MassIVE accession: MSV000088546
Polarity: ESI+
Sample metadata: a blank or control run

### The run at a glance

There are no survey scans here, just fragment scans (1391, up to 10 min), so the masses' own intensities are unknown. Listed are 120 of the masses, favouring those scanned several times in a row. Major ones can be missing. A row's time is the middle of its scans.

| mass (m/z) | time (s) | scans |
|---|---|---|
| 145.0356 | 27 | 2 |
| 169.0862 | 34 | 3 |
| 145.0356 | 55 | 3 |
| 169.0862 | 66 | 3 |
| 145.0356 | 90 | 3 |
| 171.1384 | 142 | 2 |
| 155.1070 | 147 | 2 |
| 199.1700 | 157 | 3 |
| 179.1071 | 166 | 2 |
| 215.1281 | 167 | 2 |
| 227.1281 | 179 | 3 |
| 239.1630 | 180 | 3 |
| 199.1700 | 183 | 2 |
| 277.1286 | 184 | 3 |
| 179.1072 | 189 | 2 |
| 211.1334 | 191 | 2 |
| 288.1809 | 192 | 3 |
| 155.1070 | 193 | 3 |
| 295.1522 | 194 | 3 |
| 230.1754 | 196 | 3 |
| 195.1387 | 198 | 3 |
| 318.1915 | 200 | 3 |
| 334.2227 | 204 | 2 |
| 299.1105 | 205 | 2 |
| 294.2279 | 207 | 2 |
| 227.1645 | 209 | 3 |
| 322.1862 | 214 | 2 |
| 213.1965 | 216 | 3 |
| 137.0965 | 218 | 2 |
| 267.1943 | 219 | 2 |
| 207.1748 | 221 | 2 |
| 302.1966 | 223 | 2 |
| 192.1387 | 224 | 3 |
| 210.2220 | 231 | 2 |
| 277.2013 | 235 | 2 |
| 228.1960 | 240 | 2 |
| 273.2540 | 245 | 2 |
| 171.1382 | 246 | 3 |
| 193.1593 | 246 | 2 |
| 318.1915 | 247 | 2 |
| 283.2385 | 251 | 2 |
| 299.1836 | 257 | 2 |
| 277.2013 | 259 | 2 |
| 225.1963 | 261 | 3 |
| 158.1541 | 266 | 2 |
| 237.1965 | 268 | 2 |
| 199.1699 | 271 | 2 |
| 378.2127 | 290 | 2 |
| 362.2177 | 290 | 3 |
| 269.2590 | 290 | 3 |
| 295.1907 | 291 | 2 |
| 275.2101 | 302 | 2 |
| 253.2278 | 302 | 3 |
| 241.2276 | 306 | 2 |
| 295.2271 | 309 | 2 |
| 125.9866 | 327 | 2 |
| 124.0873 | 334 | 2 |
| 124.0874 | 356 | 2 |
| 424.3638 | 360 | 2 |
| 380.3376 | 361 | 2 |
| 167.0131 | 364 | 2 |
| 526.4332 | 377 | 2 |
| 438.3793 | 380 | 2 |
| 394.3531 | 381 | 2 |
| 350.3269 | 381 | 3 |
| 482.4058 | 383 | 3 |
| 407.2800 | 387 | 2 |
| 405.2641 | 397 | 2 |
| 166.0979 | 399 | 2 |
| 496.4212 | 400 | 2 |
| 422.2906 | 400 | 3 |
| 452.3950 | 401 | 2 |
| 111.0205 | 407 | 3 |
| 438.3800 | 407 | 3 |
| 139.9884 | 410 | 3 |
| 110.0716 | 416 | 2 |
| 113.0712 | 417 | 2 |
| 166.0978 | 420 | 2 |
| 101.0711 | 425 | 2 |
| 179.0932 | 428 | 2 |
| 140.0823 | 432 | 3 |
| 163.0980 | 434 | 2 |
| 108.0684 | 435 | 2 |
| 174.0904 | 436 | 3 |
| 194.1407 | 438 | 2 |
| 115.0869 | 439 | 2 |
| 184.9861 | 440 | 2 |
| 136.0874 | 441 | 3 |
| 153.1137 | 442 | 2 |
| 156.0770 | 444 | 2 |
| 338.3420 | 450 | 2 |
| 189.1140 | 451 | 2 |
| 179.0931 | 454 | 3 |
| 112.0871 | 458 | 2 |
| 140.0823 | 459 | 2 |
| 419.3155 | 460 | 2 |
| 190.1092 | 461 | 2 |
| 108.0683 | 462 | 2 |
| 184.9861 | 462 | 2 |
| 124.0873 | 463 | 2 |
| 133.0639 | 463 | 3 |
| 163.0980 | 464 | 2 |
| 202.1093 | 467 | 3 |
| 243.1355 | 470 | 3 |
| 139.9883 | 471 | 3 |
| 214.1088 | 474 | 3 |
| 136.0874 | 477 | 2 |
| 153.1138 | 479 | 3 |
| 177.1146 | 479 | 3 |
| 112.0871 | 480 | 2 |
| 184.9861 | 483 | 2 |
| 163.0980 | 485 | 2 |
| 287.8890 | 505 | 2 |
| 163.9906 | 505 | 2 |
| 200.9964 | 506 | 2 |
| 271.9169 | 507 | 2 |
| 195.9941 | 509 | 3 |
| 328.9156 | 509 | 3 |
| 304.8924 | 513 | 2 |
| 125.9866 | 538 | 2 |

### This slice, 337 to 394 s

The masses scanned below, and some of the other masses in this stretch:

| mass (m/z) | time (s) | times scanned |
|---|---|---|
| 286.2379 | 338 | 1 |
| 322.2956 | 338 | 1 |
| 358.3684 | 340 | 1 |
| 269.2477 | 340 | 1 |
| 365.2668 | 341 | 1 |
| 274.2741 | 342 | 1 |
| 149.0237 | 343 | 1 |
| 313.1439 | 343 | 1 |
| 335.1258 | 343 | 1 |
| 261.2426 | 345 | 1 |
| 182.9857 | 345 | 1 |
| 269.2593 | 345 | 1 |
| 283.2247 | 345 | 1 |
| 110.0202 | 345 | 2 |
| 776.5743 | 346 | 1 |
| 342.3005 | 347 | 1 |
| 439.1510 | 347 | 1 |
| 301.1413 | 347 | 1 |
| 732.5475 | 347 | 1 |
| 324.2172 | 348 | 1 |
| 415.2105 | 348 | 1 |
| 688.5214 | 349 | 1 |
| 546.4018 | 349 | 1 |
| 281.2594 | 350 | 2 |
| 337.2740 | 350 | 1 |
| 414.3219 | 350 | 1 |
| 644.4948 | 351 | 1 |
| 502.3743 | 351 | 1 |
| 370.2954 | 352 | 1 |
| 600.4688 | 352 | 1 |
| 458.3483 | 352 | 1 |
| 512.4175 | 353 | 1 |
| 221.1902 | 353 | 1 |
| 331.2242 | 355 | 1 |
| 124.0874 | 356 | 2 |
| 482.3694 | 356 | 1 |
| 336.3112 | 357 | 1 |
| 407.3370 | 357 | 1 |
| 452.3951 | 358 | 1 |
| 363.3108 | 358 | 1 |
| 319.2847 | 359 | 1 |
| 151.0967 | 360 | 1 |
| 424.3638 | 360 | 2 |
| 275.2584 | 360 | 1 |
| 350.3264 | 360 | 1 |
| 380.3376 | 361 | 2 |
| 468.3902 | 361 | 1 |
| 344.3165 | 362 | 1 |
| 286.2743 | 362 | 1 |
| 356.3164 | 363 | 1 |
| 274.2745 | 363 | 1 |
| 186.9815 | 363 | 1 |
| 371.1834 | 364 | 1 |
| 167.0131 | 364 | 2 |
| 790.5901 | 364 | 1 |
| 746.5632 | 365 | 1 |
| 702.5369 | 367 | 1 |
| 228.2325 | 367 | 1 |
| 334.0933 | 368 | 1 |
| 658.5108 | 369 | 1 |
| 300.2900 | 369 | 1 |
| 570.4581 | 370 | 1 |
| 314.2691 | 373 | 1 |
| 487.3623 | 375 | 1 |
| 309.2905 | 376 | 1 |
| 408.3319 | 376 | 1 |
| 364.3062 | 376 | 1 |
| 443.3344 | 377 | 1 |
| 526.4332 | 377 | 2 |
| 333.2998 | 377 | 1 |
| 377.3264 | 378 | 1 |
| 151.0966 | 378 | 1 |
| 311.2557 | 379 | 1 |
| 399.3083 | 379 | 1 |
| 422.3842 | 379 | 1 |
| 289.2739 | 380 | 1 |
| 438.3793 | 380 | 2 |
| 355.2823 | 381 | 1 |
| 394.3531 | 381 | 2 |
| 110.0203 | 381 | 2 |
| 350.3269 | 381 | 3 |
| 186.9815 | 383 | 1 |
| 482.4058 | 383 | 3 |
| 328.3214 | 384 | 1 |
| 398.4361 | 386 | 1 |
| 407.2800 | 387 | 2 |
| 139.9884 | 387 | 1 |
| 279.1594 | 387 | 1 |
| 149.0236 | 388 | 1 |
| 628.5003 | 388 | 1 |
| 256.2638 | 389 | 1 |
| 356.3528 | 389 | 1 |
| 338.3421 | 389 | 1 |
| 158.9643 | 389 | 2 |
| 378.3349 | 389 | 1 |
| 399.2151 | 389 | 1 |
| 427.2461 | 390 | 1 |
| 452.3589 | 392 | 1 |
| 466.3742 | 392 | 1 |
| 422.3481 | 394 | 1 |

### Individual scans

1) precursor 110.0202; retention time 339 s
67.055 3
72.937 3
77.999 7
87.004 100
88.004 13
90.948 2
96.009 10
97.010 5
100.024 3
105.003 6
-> Reads as inorganic or metal-containing ion. A better scan would help confirm this. (p = 0.89)

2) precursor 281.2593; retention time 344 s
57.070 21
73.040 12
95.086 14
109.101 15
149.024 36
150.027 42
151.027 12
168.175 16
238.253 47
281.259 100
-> Precursor loses HNCO to 238.253. Tentative composition C17H33N2O+. A better scan would help confirm this. (p = 0.71)

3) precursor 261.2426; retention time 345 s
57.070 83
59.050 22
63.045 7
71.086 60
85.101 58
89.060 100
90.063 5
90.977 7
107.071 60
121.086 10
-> Fragment formulas: 121.086 C5H13O3+, 107.071 C4H11O3+, 85.101 C6H13+, 71.086 C5H11+, 59.050 C3H7O+, 57.070 C4H9+. Likely 2-(2-undecoxyethoxy)ethanol, CCCCCCCCCCCOCCOCCO or a close isomer (C15H32O3, [M+H]+). (p = 0.73)

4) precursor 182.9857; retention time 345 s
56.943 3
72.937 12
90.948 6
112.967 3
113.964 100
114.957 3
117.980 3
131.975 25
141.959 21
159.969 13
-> Reads as inorganic or metal-containing ion. (p = 0.80)

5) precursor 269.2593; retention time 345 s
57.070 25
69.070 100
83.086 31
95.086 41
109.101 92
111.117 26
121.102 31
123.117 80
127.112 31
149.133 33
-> Assigned ions: 109.101 C8H13+, 69.070 C5H9+. Tentative composition C16H33N2O+. (p = 0.65)

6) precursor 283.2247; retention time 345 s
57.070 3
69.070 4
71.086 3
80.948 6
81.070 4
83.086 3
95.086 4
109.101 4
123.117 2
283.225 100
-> Comes out with scan 3, and the two masses fit one molecule, C15H32O3, as [M+H]+ there and [M+Na]+ here. From this scan alone: Reads as inorganic or metal-containing ion. A better scan would help confirm this. (p = 0.78)

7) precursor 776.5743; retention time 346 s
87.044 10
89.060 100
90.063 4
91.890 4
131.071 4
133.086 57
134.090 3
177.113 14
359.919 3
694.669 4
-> Fragments: 133.086 C6H13O3+, 89.060 C4H9O2+. Tentative composition C38H82NO14+. (p = 0.50).
Candidates for C38H78O14 [M+NH4]+, with the chance of each: CCCCCCCCCCCCOCCOCCOCCOCCOCCOCCOCCOCCOCCOCCOCCOCCOCCO 42% | not listed 58%

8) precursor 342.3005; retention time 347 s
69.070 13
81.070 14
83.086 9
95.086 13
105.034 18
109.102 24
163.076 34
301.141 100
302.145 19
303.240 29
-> Ion C20H40NO3+, likely [M+NH4]+ of C20H36O3; structure open. Much of the strong signal is not assigned to this ion.

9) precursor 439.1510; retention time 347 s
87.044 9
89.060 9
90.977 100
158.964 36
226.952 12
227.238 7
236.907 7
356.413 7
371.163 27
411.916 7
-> By mass alone: 89.060 C4H9O2+, 87.044 C4H7O2+.

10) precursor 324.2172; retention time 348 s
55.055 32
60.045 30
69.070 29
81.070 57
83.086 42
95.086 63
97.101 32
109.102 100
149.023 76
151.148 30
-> Assigned product ions: 149.023 C8H5O3+, 109.102 C8H13+. Composition C18H30NO4+; not identified further. (p = 0.99).
Candidates for C18H29NO4 [M+H]+, with the chance of each: 2-nitrooctadeca-6,9,12-trienoic acid, CCCCCC=CCC=CCC=CCCCC(C(=O)O)[N+](=O)[O-] 9% | nitro (9Z,12Z,15Z)-octadeca-9,12,15-trienoate, CCC=CCC=CCC=CCCCCCCCC(=O)O[N+](=O)[O-] 7% | 12-(4-nitrophenoxy)dodecan-1-ol, O=[N+]([O-])c1ccc(OCCCCCCCCCCCCO)cc1 5% | not listed 79%

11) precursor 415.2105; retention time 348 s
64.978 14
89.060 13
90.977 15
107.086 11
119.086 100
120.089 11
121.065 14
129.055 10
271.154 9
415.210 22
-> By mass alone: 129.055 C6H9O3+, 121.065 C8H9O+, 119.086 C9H11+, 107.086 C8H11+, 89.060 C4H9O2+. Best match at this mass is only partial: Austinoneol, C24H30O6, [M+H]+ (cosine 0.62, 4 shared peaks).

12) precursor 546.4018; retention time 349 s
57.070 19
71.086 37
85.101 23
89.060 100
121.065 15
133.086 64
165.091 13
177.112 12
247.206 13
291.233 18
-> Assigned ions: 85.101 C6H13+, 71.086 C5H11+. Ion C29H56NO8+, likely [M+NH4]+ of C29H52O8; structure open. (p = 0.97).
Candidates for C29H52O8 [M+NH4]+, with the chance of each: CCCCCCCCCc1ccc(OCCOCCOCCOCCOCCOCCOCCO)cc1 49% | CCCCCCC(C)(C)c1ccc(OCCOCCOCCOCCOCCOCCOCCO)cc1 6% | CCC(C)CCC(CC)c1ccc(OCCOCCOCCOCCOCCOCCOCCO)cc1 5% | CC(C)CCCCCCc1ccc(OCCOCCOCCOCCOCCOCCOCCO)cc1 3% | not listed 37%

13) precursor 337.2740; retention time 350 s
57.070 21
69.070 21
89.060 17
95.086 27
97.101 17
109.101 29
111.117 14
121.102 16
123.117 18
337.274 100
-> Peaks explained: 123.117 C9H15+, 109.101 C8H13+, 97.101 C7H13+, 95.086 C7H11+, 69.070 C5H9+, 57.070 C4H9+. Composition C21H37O3+; not identified further. (p = 0.99).
Candidates for C21H36O3 [M+H]+, with the chance of each: 3-hexadecyl-4-methylfuran-2,5-dione, CCCCCCCCCCCCCCCCC1=C(C)C(=O)OC1=O 4% | CC(C)=CC(CCC1CC(=O)OC1=O)CC(C)CC(C)CC(C)C 3% | Plakortone C, CCC=CC(CC)CC(C)CC1(CC)CC2(CC)OC(=O)CC2O1 3% | not listed 90%

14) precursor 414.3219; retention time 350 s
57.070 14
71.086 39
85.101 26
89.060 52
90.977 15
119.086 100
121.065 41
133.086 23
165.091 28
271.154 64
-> Peaks explained: 271.154 C14H23O5+, 119.086 C9H11+. Composition C23H44NO5+; not identified further. (p = 1.00)

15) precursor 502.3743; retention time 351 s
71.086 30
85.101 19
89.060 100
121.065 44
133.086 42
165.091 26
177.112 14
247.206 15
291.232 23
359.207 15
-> Assigned ions: 165.091 C10H13O2+, 121.065 C8H9O+, 71.086 C5H11+. Ion C27H52NO7+, likely [M+NH4]+ of C27H48O7; structure open. (p = 0.93).
Candidates for C27H48O7 [M+NH4]+, with the chance of each: CCCCCCC(C)(C)c1ccc(OCCOCCOCCOCCOCCOCCO)cc1 21% | CCCCCCCCCc1ccc(OCCOCCOCCOCCOCCOCCO)cc1 14% | not listed 65%

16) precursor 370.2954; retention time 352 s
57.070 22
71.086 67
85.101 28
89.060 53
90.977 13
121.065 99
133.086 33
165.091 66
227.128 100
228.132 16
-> Assigned product ions: 227.128 C12H19O4+, 165.091 C10H13O2+, 121.065 C8H9O+, 85.101 C6H13+, 71.086 C5H11+, 57.070 C4H9+. Composition C21H40NO4+; not identified further. (p = 1.00) Class: Phenol ethers.

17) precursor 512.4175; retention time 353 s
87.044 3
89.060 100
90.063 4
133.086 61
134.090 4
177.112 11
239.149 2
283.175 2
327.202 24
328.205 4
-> Peaks explained: 327.202 C14H31O8+, 177.112 C8H17O4+, 133.086 C6H13O3+, 89.060 C4H9O2+. Ion C26H58NO8+, likely [M+NH4]+ of C26H54O8; structure open. (p = 0.96)

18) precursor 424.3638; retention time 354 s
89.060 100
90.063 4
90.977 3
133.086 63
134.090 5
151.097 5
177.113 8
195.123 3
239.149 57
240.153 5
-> Peaks explained: 239.149 C10H23O6+, 151.097 C6H15O4+. Likely Laureth-5, CCCCCCCCCCCCOCCOCCOCCOCCOCCO or a close isomer (C22H46O6, [M+NH4]+). (p = 0.78).
Candidates for C22H46O6 [M+NH4]+, with the chance of each: Laureth-5, CCCCCCCCCCCCOCCOCCOCCOCCOCCO 49% | CCCCCCCCCCC(C)OCCOCCOCCOCCOCCO 17% | CCCCCCCCCC(CC)OCCOCCOCCOCCOCCO 9% | CCCCCCCC(CCCC)OCCOCCOCCOCCOCCO 4% | not listed 21%

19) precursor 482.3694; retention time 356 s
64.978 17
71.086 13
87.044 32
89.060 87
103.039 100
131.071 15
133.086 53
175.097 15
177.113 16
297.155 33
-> Assigned ions: 297.155 C12H25O8+, 177.113 C8H17O4+, 133.086 C6H13O3+, 103.039 C4H7O3+, 89.060 C4H9O2+, 87.044 C4H7O2+. Ion C24H52NO8+, likely [M+NH4]+ of C24H48O8; structure open. (p = 0.96) Class: Carboxylic acids and derivatives.

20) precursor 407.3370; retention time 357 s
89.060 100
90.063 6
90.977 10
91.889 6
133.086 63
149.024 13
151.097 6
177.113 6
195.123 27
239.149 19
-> Appears at about the same time as scan 18, and together they fit one molecule, C22H46O6, as [M+NH4]+ there and [M+H]+ here. Peaks explained: 239.149 C10H23O6+, 195.123 C8H19O5+, 151.097 C6H15O4+. Tentative: Laureth-5 (C22H46O6, [M+H]+), CCCCCCCCCCCCOCCOCCOCCOCCOCCO, or a close isomer. Chain isomers are possible.

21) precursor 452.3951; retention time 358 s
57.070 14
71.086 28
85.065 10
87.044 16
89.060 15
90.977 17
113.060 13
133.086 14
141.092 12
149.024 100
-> Tentative composition C24H54NO6+. This spectrum alone may not be enough to confirm it. (p = 0.68).
Candidates for C24H50O6 [M+NH4]+, with the chance of each: CCCCCCCCCCCCCCOCCOCCOCCOCCOCCO 32% | not listed 68%

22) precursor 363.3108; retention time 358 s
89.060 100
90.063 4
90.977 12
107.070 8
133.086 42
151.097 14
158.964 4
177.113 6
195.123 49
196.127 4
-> Assigned product ions: 195.123 C8H19O5+, 151.097 C6H15O4+, 107.070 C4H11O3+. Ion C20H43O5+, likely [M+H]+ of C20H42O5; structure open. (p = 0.99)

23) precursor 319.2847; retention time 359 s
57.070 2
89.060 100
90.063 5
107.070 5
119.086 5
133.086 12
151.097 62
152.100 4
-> Fragments: 151.097 C6H15O4+, 107.070 C4H11O3+, 57.070 C4H9+. Neutral formula C18H38O4 ([M+H]+); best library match Triethylene Glycol Monododecyl Ether, SMILES CCCCCCCCCCCCOCCOCCOCCO. Chain, branch and double-bond positions are not determined.

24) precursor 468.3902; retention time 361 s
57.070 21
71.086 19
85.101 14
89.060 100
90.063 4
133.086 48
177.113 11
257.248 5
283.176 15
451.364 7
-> Fragment formulas: 283.176 C12H27O7+, 71.086 C5H11+, 57.070 C4H9+. [M+NH4]+ of C24H50O7; a weak lead is Hexaethylene glycol monododecyl ether, CCCCCCCCCCCCOCCOCCOCCOCCOCCOCCO or something close to it. (p = 0.57) Class: Organooxygen compounds.

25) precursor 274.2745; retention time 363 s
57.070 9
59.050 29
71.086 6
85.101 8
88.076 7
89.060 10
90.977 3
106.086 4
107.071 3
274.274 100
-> Peaks explained: 88.076 C4H10NO+, 85.101 C6H13+, 59.050 C3H7O+, 57.070 C4H9+. Composition C16H36NO2+; not identified further. (p = 1.00)

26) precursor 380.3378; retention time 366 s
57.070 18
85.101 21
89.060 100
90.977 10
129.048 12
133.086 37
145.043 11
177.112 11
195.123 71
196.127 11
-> Appears at about the same time as scan 22, and together they fit one molecule, C20H42O5, as [M+H]+ there and [M+NH4]+ here. Fragment formulas: 195.123 C8H19O5+, 85.101 C6H13+, 57.070 C4H9+. [M+NH4]+ of C20H42O5; a weak lead is 3,6,9,12-Tetraoxatetracosan-1-ol, CCCCCCCCCCCCOCCOCCOCCOCCO or something close to it. (p = 0.66) Class: Organooxygen compounds.

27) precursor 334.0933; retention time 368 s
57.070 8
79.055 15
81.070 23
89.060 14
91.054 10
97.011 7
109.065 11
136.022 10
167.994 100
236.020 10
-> Formula candidates: C17H20NO2S2+ 0.82. If right, neutral C17H19NO2S2, [M+H]+. Assuming C17H20NO2S2+: assigned product ions: 167.994 C7H6NS2+, 81.070 C6H9+, 79.055 C6H7+.

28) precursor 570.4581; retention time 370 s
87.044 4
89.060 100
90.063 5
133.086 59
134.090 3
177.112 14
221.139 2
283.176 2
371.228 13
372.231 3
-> Peaks explained: 371.228 C16H35O9+, 177.112 C8H17O4+, 133.086 C6H13O3+, 89.060 C4H9O2+, 87.044 C4H7O2+. Ion C29H64NO9+, likely [M+NH4]+ of C29H60O9; structure open. (p = 0.96).
Candidates for C29H60O9 [M+NH4]+, with the chance of each: CCCCCCCCCCCC(C)OCCOCCOCCOCCOCCOCCOCCOCCO 26% | CCCCCCCCCCCCCOCCOCCOCCOCCOCCOCCOCCOCCO 14% | CCCCCCCCCCC(CC)OCCOCCOCCOCCOCCOCCOCCOCCO (in silico) 4% | CCCCCCC(CCCCCC)OCCOCCOCCOCCOCCOCCOCCOCCO (in silico) 3% | not listed 53%

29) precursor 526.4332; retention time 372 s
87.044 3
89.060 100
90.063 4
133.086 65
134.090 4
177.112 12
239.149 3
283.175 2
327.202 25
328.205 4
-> Ion C27H60NO8+, likely [M+NH4]+ of C27H56O8; structure open. (p = 0.99).
Candidates for C27H56O8 [M+NH4]+, with the chance of each: CCCCCCCCCCCCCOCCOCCOCCOCCOCCOCCOCCO 19% | CCCCCCCCCCCC(C)OCCOCCOCCOCCOCCOCCOCCO (in silico) 10% | not listed 71%

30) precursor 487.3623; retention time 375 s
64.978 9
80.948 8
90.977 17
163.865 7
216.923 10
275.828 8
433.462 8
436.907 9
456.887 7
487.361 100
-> Tentative composition C25H52NaO7+. This ion alone may not settle the call.

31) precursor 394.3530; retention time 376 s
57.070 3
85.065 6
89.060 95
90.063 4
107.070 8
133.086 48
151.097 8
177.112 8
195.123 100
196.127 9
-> Ion C21H48NO5+, likely [M+NH4]+ of C21H44O5; structure open. (p = 0.98). Class: Organooxygen compounds.
Candidates for C21H44O5 [M+NH4]+, with the chance of each: 2-[2-[2-(2-tridecoxyethoxy)ethoxy]ethoxy]ethanol, CCCCCCCCCCCCCOCCOCCOCCOCCO 13% | 2-[2-[2-(2-tridecan-7-yloxyethoxy)ethoxy]ethoxy]ethanol, CCCCCCC(CCCCCC)OCCOCCOCCOCCO 6% | CCCCCCCCCCCC(C)OCCOCCOCCOCCO (in silico) 4% | not listed 77%

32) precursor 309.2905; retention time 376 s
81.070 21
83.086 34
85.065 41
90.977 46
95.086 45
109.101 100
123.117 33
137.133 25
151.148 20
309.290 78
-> By mass alone: 123.117 C9H15+, 109.101 C8H13+, 95.086 C7H11+, 85.065 C5H9O+, 83.086 C6H11+.

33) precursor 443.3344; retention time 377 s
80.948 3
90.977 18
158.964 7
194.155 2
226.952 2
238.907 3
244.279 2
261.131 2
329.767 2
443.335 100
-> Composition C23H48NaO6+; not identified further. This ion alone may not settle the call.

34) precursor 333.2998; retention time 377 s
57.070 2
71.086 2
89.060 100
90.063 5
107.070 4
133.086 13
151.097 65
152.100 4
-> Likely 2-[2-(2-tridecoxyethoxy)ethoxy]ethanol, CCCCCCCCCCCCCOCCOCCOCCO or a close isomer (C19H40O4, [M+H]+). (p = 0.70)

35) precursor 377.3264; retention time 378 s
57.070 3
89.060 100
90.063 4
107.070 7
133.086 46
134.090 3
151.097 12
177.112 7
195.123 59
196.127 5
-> Comes out with scan 31, and the two masses fit one molecule, C21H44O5, as [M+NH4]+ there and [M+H]+ here. Fragment formulas: 195.123 C8H19O5+, 151.097 C6H15O4+, 107.070 C4H11O3+. [M+H]+ of C21H44O5; a weak lead is 2-[2-[2-(2-tridecoxyethoxy)ethoxy]ethoxy]ethanol, CCCCCCCCCCCCCOCCOCCOCCOCCO or something close to it. (p = 0.60) Class: Organooxygen compounds.

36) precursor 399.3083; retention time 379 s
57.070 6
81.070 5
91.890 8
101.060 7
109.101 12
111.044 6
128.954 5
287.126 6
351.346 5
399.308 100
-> Comes out with scan 35, and the two masses fit one molecule, C21H44O5, as [M+H]+ there and [M+Na]+ here. So this ion is probably C21H44NaO5+.

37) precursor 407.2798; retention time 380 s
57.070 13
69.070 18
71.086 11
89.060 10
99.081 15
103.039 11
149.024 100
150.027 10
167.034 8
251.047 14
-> Ion C24H39O5+, likely [M+H]+ of C24H38O5; structure open. (p = 0.74)

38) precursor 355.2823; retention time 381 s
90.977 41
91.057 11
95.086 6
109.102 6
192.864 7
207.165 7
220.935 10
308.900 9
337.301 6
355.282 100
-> Appears at about the same time as scan 34, and the two masses fit one molecule, C19H40O4, as [M+H]+ there and [M+Na]+ here. So this ion is probably C19H40NaO4+.

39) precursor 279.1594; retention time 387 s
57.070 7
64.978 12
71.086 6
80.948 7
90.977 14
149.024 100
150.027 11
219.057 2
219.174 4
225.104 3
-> Formula candidates: C16H23O4+ 0.66. If right, neutral C16H22O4, [M+H]+. Assuming C16H23O4+: fragments: 149.024 C8H5O3+, 71.086 C5H11+, 57.070 C4H9+.

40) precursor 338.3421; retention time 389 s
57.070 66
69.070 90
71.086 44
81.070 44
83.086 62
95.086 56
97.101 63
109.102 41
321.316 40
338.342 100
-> Assigned product ions: 69.070 C5H9+, 57.070 C4H9+. FA 22:1 amide, C22H43NO, [M+H]+ (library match).

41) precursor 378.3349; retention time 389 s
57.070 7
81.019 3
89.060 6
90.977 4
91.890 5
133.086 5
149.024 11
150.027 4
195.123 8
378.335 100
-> Composition C22H45NNaO2+; not identified further. This ion alone may not settle the call.

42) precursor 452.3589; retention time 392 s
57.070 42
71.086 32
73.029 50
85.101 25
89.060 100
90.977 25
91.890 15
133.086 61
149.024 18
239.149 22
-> Fragments: 133.086 C6H13O3+, 89.060 C4H9O2+, 73.029 C3H5O2+, 57.070 C4H9+. Ion C23H50NO7+, likely [M+NH4]+ of C23H46O7; structure open. (p = 0.84). Class: Carboxylic acids and derivatives.
Candidates for C23H46O7 [M+NH4]+, with the chance of each: CCCCCCCCCCCCOCCOCCOCCOCCOCCOC=O (in silico) 9% | C=CCCCCCCCCCOCCOCCOCCOCCOCCOCCO 7% | not listed 84%

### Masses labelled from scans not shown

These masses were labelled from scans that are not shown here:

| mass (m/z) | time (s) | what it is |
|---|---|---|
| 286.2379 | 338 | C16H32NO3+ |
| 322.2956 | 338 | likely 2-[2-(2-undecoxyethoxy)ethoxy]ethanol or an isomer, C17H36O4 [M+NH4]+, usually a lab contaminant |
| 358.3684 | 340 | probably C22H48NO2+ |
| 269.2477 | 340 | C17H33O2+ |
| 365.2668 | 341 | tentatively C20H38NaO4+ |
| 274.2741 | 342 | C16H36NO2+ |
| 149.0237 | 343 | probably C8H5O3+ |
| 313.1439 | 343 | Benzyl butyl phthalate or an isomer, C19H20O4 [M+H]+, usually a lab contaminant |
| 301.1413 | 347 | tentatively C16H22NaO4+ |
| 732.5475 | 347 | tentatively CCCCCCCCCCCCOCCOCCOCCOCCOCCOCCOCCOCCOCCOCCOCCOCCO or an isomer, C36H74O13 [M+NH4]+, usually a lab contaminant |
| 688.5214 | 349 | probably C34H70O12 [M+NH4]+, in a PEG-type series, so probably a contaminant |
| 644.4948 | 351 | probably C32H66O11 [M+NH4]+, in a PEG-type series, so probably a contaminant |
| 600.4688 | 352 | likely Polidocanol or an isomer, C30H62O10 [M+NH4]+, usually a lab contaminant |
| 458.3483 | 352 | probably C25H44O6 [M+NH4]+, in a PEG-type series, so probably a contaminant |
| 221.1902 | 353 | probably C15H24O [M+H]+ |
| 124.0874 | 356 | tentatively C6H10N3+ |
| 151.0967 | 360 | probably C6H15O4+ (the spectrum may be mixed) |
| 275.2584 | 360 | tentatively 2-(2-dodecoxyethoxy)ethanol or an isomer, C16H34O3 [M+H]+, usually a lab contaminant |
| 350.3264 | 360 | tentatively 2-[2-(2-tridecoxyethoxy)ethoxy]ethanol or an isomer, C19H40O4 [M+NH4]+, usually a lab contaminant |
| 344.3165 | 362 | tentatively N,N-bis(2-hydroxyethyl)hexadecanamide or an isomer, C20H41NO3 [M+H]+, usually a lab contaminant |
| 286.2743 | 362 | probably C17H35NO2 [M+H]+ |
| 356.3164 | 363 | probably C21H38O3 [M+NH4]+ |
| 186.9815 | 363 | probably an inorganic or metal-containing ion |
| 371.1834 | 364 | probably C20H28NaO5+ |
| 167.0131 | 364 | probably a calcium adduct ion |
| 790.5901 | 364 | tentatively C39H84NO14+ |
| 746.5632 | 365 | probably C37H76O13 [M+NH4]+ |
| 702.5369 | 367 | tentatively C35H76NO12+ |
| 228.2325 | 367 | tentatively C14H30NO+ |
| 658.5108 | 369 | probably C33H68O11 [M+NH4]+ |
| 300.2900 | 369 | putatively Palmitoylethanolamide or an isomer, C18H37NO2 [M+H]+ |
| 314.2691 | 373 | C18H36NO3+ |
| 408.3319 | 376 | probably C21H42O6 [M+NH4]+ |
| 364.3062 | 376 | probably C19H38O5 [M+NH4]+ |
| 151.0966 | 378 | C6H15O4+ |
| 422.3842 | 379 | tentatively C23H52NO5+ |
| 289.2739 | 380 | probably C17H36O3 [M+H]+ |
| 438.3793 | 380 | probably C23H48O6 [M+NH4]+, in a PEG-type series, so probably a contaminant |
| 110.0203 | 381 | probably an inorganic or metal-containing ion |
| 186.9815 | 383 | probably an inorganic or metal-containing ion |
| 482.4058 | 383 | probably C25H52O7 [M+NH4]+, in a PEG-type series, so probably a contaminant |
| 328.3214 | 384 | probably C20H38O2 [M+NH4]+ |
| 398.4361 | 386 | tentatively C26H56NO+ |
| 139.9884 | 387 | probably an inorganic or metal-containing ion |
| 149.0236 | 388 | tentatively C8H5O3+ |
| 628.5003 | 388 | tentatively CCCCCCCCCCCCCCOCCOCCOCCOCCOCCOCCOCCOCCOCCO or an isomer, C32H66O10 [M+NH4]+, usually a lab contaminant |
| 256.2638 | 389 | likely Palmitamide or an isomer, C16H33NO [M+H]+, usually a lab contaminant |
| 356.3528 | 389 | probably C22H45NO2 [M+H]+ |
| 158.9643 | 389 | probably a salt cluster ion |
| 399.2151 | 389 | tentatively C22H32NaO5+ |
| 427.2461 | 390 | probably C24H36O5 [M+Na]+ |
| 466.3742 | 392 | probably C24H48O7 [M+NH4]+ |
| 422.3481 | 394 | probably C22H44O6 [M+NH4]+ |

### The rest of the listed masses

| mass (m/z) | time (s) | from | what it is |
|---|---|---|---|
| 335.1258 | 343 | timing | probably [M+Na]+ of the molecule that gives 313.1439 (Benzyl butyl phthalate or an isomer), usually a lab contaminant |
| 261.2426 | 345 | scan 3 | likely 2-(2-undecoxyethoxy)ethanol or an isomer, C15H32O3 [M+H]+, usually a lab contaminant |
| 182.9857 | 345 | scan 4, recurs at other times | probably an inorganic or metal-containing ion (perhaps background, or a peak's tail) |
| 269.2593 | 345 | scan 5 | tentatively C16H33N2O+ |
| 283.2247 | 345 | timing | probably [M+Na]+ of the molecule that gives 261.2426 (likely 2-(2-undecoxyethoxy)ethanol or an isomer), usually a lab contaminant |
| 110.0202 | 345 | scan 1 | probably an inorganic or metal-containing ion |
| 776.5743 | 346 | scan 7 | tentatively C38H82NO14+, in a PEG-type series, so probably a contaminant |
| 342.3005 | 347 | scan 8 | probably C20H36O3 [M+NH4]+ (the spectrum may be mixed) |
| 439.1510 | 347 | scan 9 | not assigned |
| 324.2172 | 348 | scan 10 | C18H30NO4+ |
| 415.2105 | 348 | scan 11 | not assigned |
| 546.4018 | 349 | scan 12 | probably C29H52O8 [M+NH4]+, in a PEG-type series, so probably a contaminant |
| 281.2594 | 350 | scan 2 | tentatively C17H33N2O+ |
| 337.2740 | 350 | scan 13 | C21H37O3+ |
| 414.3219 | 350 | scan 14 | C23H44NO5+, in a PEG-type series, so probably a contaminant |
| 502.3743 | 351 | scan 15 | probably C27H48O7 [M+NH4]+, in a PEG-type series, so probably a contaminant |
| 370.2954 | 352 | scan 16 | C21H40NO4+, in a PEG-type series, so probably a contaminant |
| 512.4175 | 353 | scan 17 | probably C26H54O8 [M+NH4]+, in a PEG-type series, so probably a contaminant |
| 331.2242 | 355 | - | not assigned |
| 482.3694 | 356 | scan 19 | probably C24H48O8 [M+NH4]+ |
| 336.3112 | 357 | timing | probably [M+NH4]+ of the molecule that gives 319.2847 (putatively Triethylene Glycol Monododecyl Ether or an isomer), usually a lab contaminant |
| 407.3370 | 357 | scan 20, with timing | probably [M+H]+ of the molecule that gives 424.3638 (likely Laureth-5 or an isomer), usually a lab contaminant |
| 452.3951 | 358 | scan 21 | tentatively C24H54NO6+ |
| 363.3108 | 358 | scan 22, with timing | probably [M+H]+ of the molecule that gives 380.3376 (tentatively 3,6,9,12-Tetraoxatetracosan-1-ol or an isomer), usually a lab contaminant |
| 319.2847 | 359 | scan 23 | putatively Triethylene Glycol Monododecyl Ether or an isomer, C18H38O4 [M+H]+, usually a lab contaminant |
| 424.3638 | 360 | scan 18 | likely Laureth-5 or an isomer, C22H46O6 [M+NH4]+, usually a lab contaminant |
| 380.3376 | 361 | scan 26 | tentatively 3,6,9,12-Tetraoxatetracosan-1-ol or an isomer, C20H42O5 [M+NH4]+, usually a lab contaminant |
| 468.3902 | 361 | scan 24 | tentatively Hexaethylene glycol monododecyl ether or an isomer, C24H50O7 [M+NH4]+, usually a lab contaminant |
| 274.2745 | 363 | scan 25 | C16H36NO2+ |
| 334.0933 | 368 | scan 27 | not assigned |
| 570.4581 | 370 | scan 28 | probably C29H60O9 [M+NH4]+, in a PEG-type series, so probably a contaminant |
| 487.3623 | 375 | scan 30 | tentatively C25H52NaO7+, in a PEG-type series, so probably a contaminant |
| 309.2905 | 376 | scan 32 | not assigned |
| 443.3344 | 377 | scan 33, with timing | probably [M+Na]+ of the molecule that gives 438.3793 (C23H48O6), in a PEG-type series, so probably a contaminant |
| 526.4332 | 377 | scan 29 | probably C27H56O8 [M+NH4]+, in a PEG-type series, so probably a contaminant |
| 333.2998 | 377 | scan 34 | likely 2-[2-(2-tridecoxyethoxy)ethoxy]ethanol or an isomer, C19H40O4 [M+H]+, usually a lab contaminant |
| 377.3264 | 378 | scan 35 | tentatively 2-[2-[2-(2-tridecoxyethoxy)ethoxy]ethoxy]ethanol or an isomer, C21H44O5 [M+H]+, usually a lab contaminant |
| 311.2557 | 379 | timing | probably [M+Na]+ of the molecule that gives 289.2739 (C17H36O3) |
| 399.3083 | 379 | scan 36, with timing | probably [M+Na]+ of the molecule that gives 377.3264 (C21H44O5), usually a lab contaminant |
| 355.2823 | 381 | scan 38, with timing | probably [M+Na]+ of the molecule that gives 333.2998 (likely 2-[2-(2-tridecoxyethoxy)ethoxy]ethanol or an isomer), usually a lab contaminant |
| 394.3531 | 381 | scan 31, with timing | probably [M+NH4]+ of the molecule that gives 377.3264 (C21H44O5), usually a lab contaminant |
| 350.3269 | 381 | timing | probably [M+NH4]+ of the molecule that gives 333.2998 (likely 2-[2-(2-tridecoxyethoxy)ethoxy]ethanol or an isomer), usually a lab contaminant |
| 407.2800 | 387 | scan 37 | probably C24H38O5 [M+H]+ |
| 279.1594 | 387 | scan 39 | not assigned |
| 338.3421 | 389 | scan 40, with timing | putatively FA 22:1 amide, C22H43NO [M+H]+, usually a lab contaminant, though it may just be [M+H-H2O]+ of the molecule that gives 356.3528 (C22H45NO2) |
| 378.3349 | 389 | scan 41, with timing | probably [M+Na]+ of the molecule that gives 356.3528 (C22H45NO2) |
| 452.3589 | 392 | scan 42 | probably C23H46O7 [M+NH4]+ |

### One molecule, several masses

- At 343 s, 2 masses probably come from one molecule, Benzyl butyl phthalate or an isomer (C19H20O4), usually a lab contaminant: 313.1439 [M+H]+ and 335.1258 [M+Na]+.
- At 345 s, 2 masses probably come from one molecule, likely 2-(2-undecoxyethoxy)ethanol or an isomer (C15H32O3), usually a lab contaminant: 261.2426 [M+H]+ and 283.2247 [M+Na]+.
- At 359 s, 2 masses probably come from one molecule, putatively Triethylene Glycol Monododecyl Ether or an isomer (C18H38O4), usually a lab contaminant: 319.2847 [M+H]+ and 336.3112 [M+NH4]+.
- At 360 s, 2 masses probably come from one molecule, likely Laureth-5 or an isomer (C22H46O6), usually a lab contaminant: 424.3638 [M+NH4]+ and 407.3370 [M+H]+.
- At 361 s, 2 masses probably come from one molecule, tentatively 3,6,9,12-Tetraoxatetracosan-1-ol or an isomer (C20H42O5), usually a lab contaminant: 380.3376 [M+NH4]+ and 363.3108 [M+H]+.
- At 377 s, 3 masses probably come from one molecule, likely 2-[2-(2-tridecoxyethoxy)ethoxy]ethanol or an isomer (C19H40O4), usually a lab contaminant: 333.2998 [M+H]+, 355.2823 [M+Na]+ and 350.3269 [M+NH4]+.
- At 378 s, 3 masses probably come from one molecule, tentatively 2-[2-[2-(2-tridecoxyethoxy)ethoxy]ethoxy]ethanol or an isomer (C21H44O5), usually a lab contaminant: 377.3264 [M+H]+, 399.3083 [M+Na]+ and 394.3531 [M+NH4]+.
- At 380 s, 2 masses probably come from one molecule, C17H36O3: 289.2739 [M+H]+ and 311.2557 [M+Na]+.
- At 380 s, 2 masses probably come from one molecule, C23H48O6, in a PEG-type series, so probably a contaminant: 438.3793 [M+NH4]+ and 443.3344 [M+Na]+.
- At 389 s, 2 masses probably come from one molecule, C22H45NO2: 356.3528 [M+H]+ and 378.3349 [M+Na]+.